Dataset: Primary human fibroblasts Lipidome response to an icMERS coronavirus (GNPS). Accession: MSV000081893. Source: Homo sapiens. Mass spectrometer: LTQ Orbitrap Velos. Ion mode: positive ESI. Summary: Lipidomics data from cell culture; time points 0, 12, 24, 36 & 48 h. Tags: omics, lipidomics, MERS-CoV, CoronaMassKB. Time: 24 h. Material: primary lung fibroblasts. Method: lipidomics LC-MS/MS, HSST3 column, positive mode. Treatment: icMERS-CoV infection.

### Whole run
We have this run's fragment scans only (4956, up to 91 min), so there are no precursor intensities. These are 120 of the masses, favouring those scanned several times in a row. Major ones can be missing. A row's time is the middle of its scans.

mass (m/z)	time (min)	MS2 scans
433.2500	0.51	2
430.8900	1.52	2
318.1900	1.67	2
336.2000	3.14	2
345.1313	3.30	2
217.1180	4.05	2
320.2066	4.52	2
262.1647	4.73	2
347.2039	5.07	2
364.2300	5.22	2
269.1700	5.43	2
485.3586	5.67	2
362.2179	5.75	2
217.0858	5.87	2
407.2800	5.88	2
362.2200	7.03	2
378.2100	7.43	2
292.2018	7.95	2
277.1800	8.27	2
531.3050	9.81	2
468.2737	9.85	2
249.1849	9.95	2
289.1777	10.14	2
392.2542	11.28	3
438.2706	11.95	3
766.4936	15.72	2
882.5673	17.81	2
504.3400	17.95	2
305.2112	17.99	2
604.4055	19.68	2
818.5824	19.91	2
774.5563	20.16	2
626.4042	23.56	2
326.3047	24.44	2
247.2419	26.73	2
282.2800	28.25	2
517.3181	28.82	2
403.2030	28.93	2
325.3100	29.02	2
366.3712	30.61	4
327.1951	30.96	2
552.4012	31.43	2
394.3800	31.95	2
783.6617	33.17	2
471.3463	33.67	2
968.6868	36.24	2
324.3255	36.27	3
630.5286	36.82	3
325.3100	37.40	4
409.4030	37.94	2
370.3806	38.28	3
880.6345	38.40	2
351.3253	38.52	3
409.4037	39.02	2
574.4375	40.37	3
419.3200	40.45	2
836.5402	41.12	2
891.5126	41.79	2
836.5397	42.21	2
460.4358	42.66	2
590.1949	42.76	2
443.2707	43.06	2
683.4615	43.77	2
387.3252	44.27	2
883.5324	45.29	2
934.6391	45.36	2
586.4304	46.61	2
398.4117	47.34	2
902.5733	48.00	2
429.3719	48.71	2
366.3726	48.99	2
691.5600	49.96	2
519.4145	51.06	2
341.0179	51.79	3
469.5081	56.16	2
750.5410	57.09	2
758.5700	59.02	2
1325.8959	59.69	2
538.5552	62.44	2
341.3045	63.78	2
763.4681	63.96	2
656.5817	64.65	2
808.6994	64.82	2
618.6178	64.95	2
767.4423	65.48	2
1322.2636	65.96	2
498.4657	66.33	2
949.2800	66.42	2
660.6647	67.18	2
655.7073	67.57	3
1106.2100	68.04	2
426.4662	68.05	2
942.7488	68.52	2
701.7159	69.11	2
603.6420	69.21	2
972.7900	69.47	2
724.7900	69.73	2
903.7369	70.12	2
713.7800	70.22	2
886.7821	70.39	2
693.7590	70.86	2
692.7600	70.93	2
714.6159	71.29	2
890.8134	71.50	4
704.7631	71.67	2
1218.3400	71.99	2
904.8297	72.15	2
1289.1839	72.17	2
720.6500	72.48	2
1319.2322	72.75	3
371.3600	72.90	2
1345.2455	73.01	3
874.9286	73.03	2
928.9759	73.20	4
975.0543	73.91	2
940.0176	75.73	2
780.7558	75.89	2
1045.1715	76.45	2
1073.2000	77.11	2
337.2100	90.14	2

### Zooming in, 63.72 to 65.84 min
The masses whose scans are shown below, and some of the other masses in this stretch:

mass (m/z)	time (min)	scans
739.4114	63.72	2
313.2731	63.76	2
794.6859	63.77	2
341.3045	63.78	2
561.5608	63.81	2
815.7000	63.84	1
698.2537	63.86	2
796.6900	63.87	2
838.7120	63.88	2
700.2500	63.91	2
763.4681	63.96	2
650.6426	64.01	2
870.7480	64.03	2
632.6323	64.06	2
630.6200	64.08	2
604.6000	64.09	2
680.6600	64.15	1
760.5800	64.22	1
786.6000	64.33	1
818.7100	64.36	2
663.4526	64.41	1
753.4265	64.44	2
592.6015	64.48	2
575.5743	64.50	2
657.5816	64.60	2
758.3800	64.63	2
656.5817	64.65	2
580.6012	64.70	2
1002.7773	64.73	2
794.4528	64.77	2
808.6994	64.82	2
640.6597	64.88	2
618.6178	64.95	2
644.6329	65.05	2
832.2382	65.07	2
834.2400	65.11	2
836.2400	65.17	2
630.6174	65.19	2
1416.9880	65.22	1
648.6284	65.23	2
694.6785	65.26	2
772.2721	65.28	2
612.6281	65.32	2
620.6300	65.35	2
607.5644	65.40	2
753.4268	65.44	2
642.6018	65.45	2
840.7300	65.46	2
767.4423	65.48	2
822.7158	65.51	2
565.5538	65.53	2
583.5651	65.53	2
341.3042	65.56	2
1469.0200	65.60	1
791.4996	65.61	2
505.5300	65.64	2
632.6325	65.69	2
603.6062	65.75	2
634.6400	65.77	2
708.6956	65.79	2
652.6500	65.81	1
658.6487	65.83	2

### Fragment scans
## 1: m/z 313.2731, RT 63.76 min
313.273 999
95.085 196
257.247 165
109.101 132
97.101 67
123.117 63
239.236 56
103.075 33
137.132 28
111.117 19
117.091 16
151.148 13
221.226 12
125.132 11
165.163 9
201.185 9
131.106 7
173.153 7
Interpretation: Likely the lipid MG 16:0 (C19H38O4, [M+H-H2O]+).
Peak formulas, by exact mass: 313.273 C19H37O3+ (precursor); 257.247 C16H33O2+; 239.236 C16H31O+; 221.226 C16H29+; 201.185 C12H25O2+; 165.163 C12H21+; 151.148 C11H19+; 137.132 C10H17+; 125.132 C9H17+; 123.117 C9H15+; 117.091 C6H13O2+; 111.117 C8H15+; 109.101 C8H13+; 103.075 C5H11O2+; 97.101 C7H13+; 95.085 C7H11+

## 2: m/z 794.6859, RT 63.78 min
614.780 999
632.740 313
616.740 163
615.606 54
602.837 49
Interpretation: Composition C48H92NO7+; not identified further. This scan alone may not settle the call. Much of the strong signal is not assigned to this ion.

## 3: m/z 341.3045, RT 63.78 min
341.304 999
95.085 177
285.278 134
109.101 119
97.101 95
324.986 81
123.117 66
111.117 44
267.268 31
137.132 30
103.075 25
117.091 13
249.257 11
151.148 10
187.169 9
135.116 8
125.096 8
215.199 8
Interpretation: Likely the lipid MG 18:0 (C21H42O4, [M+H-H2O]+).
Peak formulas, by exact mass: 341.304 C21H41O3+ (precursor); 285.278 C18H37O2+; 267.268 C18H35O+; 249.257 C18H33+; 215.199 C13H27O2+; 187.169 C11H23O2+; 151.148 C11H19+; 137.132 C10H17+; 135.116 C10H15+; 125.096 C8H13O+; 123.117 C9H15+; 117.091 C6H13O2+; 111.117 C8H15+; 109.101 C8H13+; 103.075 C5H11O2+; 97.101 C7H13+; 95.085 C7H11+

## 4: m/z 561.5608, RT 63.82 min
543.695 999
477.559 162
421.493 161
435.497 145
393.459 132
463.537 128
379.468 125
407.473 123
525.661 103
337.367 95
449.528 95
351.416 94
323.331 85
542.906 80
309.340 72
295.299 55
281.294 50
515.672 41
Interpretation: Tentative composition C38H73O2+. This scan alone may not settle the call. Much of the strong signal is not assigned to this ion.

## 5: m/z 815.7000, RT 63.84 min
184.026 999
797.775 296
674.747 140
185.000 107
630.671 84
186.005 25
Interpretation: Tentative composition C47H96N2O6P+.

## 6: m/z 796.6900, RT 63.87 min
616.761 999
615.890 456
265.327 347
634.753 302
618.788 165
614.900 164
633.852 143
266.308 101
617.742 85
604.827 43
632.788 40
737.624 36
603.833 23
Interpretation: Tentative composition C48H92NO7+. The selected precursor is its M+2 isotope peak.

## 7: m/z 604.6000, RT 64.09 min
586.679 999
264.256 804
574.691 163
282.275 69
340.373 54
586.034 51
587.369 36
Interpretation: Composition C40H78NO2+; not identified further. This scan alone may not settle the call. Much of the strong signal is not assigned to this ion.

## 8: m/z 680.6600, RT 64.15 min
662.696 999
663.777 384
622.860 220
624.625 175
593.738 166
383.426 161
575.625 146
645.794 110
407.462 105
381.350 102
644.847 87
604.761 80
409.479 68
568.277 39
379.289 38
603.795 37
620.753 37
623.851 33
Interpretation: Likely inorganic or metal-containing ion.

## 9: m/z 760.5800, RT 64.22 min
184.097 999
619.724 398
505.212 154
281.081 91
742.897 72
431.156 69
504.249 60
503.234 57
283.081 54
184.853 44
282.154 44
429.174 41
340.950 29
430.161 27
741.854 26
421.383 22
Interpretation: Tentative composition C42H83NO8P+. This scan alone may not settle the call.
Peak formulas, by exact mass: 184.097 C9H14NO3+

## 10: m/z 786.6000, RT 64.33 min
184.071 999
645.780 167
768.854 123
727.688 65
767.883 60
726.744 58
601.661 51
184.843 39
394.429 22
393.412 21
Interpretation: Composition C44H85NO8P+; not identified further.

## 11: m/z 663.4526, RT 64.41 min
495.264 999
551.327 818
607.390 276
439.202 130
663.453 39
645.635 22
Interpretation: [M+H]+ of C42H63O4P; probably Tris(2,4-di-tert-butylphenyl)phosphate, CC(C)(C)c1ccc(OP(=O)(Oc2ccc(C(C)(C)C)cc2C(C)(C)C)Oc2ccc(C(C)(C)C)cc2C(C)(C)C)c(C(C)(C)C)c1 or a near isomer. Likely class: Organic phosphoric acids and derivatives.
Chance of each structure for C42H63O4P [M+H]+: Tris(2,4-di-tert-butylphenyl)phosphate, CC(C)(C)c1ccc(OP(=O)(Oc2ccc(C(C)(C)C)cc2C(C)(C)C)Oc2ccc(C(C)(C)C)cc2C(C)(C)C)c(C(C)(C)C)c1, p=40%; tris(3,5-ditert-butylphenyl) phosphate, CC(C)(C)c1cc(OP(=O)(Oc2cc(C(C)(C)C)cc(C(C)(C)C)c2)Oc2cc(C(C)(C)C)cc(C(C)(C)C)c2)cc(C(C)(C)C)c1, p=4%; none of these, p=56%
Peak formulas, by exact mass: 663.453 C42H64O4P+ (precursor); 607.390 C38H56O4P+; 551.327 C34H48O4P+; 495.264 C30H40O4P+; 439.202 C26H32O4P+

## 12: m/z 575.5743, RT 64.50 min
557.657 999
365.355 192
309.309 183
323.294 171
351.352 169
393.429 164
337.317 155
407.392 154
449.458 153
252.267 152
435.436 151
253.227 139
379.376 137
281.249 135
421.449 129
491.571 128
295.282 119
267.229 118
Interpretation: Composition C39H75O2+; not identified further. Another ion of the same compound would help confirm this. Much of the strong signal is not assigned to this ion.

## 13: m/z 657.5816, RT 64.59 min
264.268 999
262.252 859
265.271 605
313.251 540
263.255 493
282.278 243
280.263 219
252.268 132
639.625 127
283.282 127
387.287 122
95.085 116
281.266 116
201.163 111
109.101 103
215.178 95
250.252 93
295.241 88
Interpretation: Tentative composition C39H78NO6+. The selected precursor is its M+1 isotope peak.

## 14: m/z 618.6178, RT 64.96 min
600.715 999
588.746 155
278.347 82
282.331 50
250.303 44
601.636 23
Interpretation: Likely inorganic or metal-containing ion.

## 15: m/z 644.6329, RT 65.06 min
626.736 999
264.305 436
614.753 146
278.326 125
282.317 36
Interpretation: Likely inorganic or metal-containing ion.

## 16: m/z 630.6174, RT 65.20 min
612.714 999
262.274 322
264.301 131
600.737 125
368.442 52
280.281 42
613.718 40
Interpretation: Composition C42H80NO2+; not identified further. This scan alone may not settle the call. Much of the strong signal is not assigned to this ion.

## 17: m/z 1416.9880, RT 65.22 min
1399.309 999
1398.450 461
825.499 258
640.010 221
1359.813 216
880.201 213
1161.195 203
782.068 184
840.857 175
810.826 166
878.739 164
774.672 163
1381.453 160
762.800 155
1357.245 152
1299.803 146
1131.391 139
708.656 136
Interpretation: Tentative composition C77H144NO17P2+. This scan alone may not settle the call. Much of the strong signal is not assigned to this ion.

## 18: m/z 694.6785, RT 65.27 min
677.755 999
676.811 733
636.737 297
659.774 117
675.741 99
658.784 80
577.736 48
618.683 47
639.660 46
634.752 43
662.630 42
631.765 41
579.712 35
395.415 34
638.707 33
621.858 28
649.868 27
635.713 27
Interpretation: Likely inorganic or metal-containing ion.

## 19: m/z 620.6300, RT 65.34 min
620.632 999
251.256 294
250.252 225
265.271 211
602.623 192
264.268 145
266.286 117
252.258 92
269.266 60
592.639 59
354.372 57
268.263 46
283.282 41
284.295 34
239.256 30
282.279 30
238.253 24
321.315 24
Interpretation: Tentative composition C41H82NO2+. This scan alone may not settle the call.

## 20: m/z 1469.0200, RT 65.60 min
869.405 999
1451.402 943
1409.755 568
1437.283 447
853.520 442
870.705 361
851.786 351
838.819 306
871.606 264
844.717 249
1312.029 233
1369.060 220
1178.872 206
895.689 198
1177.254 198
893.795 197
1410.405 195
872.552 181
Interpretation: Tentative composition C81H148NO17P2+. Much of the strong signal is not assigned to this ion.

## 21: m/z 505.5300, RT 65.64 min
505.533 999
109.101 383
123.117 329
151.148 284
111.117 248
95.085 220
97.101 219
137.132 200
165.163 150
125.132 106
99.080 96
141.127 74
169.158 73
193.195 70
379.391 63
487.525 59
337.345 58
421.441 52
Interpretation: Likely formula C35H68O ([M+H]+, ion C35H69O+).
Chance of each structure for C35H68O [M+H]+: pentatriacont-26-en-2-one, CCCCCCCCC=CCCCCCCCCCCCCCCCCCCCCCCCC(C)=O, p=7%; pentatriacont-9-en-18-one, CCCCCCCCC=CCCCCCCCC(=O)CCCCCCCCCCCCCCCCC, p=6%; none of these, p=87%
Peak formulas, by exact mass: 505.533 C35H69O+ (precursor); 487.525 C35H67+; 421.441 C29H57O+; 379.391 C26H51O+; 337.345 C23H45O+; 193.195 C14H25+; 169.158 C11H21O+; 165.163 C12H21+; 151.148 C11H19+; 141.127 C9H17O+; 137.132 C10H17+; 125.132 C9H17+; 123.117 C9H15+; 111.117 C8H15+; 109.101 C8H13+; 99.080 C6H11O+; 97.101 C7H13+; 95.085 C7H11+

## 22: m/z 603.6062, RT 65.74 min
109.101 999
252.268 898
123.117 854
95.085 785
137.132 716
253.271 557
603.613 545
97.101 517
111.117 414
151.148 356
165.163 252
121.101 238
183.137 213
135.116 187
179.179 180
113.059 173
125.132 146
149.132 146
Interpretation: Low-mass fragments fit 165.163 C12H21+, 151.148 C11H19+, 149.132 C11H17+, 137.132 C10H17+, 135.116 C10H15+, 125.132 C9H17+, 123.117 C9H15+, 121.101 C9H13+, 111.117 C8H15+, 109.101 C8H13+, 97.101 C7H13+, 95.085 C7H11+. No formula scored well. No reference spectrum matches.

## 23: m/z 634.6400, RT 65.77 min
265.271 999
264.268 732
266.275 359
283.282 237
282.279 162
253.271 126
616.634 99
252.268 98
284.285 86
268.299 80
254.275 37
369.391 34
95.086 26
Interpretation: Composition C42H82NO2+; not identified further. The selected precursor is its M+2 isotope peak.

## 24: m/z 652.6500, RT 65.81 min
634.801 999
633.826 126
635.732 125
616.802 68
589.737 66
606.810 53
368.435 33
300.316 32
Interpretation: Tentative composition C42H84NO3+. The selected precursor is its M+2 isotope peak.

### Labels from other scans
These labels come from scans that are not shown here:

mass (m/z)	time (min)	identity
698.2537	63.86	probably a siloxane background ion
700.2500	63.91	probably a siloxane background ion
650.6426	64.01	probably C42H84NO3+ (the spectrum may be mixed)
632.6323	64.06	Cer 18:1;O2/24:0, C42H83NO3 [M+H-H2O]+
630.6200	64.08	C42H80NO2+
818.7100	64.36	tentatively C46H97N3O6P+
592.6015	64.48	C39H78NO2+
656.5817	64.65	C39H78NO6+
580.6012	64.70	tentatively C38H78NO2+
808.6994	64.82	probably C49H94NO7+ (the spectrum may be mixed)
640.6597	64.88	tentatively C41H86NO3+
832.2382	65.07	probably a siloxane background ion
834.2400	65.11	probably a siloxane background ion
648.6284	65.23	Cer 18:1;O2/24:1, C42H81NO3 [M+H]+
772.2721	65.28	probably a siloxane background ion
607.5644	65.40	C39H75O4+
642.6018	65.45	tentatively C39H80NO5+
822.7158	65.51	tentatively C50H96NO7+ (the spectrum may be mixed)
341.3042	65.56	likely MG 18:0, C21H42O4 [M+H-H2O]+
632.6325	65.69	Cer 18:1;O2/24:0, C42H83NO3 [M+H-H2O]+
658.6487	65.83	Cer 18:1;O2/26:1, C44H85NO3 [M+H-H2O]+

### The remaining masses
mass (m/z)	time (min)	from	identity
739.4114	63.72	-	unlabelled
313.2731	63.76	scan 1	likely MG 16:0, C19H38O4 [M+H-H2O]+
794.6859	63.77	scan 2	probably C48H92NO7+ (the spectrum may be mixed)
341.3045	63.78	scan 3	likely MG 18:0, C21H42O4 [M+H-H2O]+
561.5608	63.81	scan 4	tentatively C38H73O2+ (the spectrum may be mixed)
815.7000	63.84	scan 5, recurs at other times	tentatively C47H96N2O6P+ (perhaps background, or a peak's tail)
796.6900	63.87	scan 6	perhaps an isotope peak of C48H92NO7+
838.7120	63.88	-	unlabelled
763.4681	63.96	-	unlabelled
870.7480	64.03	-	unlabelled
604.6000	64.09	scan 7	probably C40H78NO2+ (the spectrum may be mixed)
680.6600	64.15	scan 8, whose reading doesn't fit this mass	unlabelled
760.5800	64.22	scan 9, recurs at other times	tentatively C42H83NO8P+ (perhaps background, or a peak's tail)
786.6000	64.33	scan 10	probably C44H85NO8P+
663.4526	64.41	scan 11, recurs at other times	likely Tris(2,4-di-tert-butylphenyl)phosphate or an isomer, C42H63O4P [M+H]+, usually a lab contaminant (perhaps background, or a peak's tail)
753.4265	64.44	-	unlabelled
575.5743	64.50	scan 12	probably C39H75O2+ (the spectrum may be mixed)
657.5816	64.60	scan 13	perhaps an isotope peak of C39H78NO6+
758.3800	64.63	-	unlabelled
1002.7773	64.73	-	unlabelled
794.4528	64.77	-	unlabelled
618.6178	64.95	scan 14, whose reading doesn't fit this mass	unlabelled
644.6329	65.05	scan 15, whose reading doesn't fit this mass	unlabelled
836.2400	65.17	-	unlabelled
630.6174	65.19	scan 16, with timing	probably [M+H-H2O]+ of the molecule that gives 648.6284 (Cer 18:1;O2/24:1)
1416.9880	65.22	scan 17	tentatively C77H144NO17P2+ (the spectrum may be mixed)
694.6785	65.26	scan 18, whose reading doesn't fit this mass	unlabelled
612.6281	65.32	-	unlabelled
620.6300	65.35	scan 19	tentatively C41H82NO2+
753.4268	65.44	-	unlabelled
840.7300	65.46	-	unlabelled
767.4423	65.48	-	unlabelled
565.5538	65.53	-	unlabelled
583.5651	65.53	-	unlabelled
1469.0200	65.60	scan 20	tentatively C81H148NO17P2+ (the spectrum may be mixed)
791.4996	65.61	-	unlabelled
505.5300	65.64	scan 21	probably C35H68O [M+H]+
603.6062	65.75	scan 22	unlabelled
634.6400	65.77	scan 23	perhaps an isotope peak of C42H82NO2+
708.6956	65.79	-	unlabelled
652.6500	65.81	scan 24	perhaps an isotope peak of C42H84NO3+

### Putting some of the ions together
- At 65.23 min, 2 masses probably come from one molecule, Cer 18:1;O2/24:1 (C42H81NO3): 648.6284 [M+H]+ and 630.6174 [M+H-H2O]+.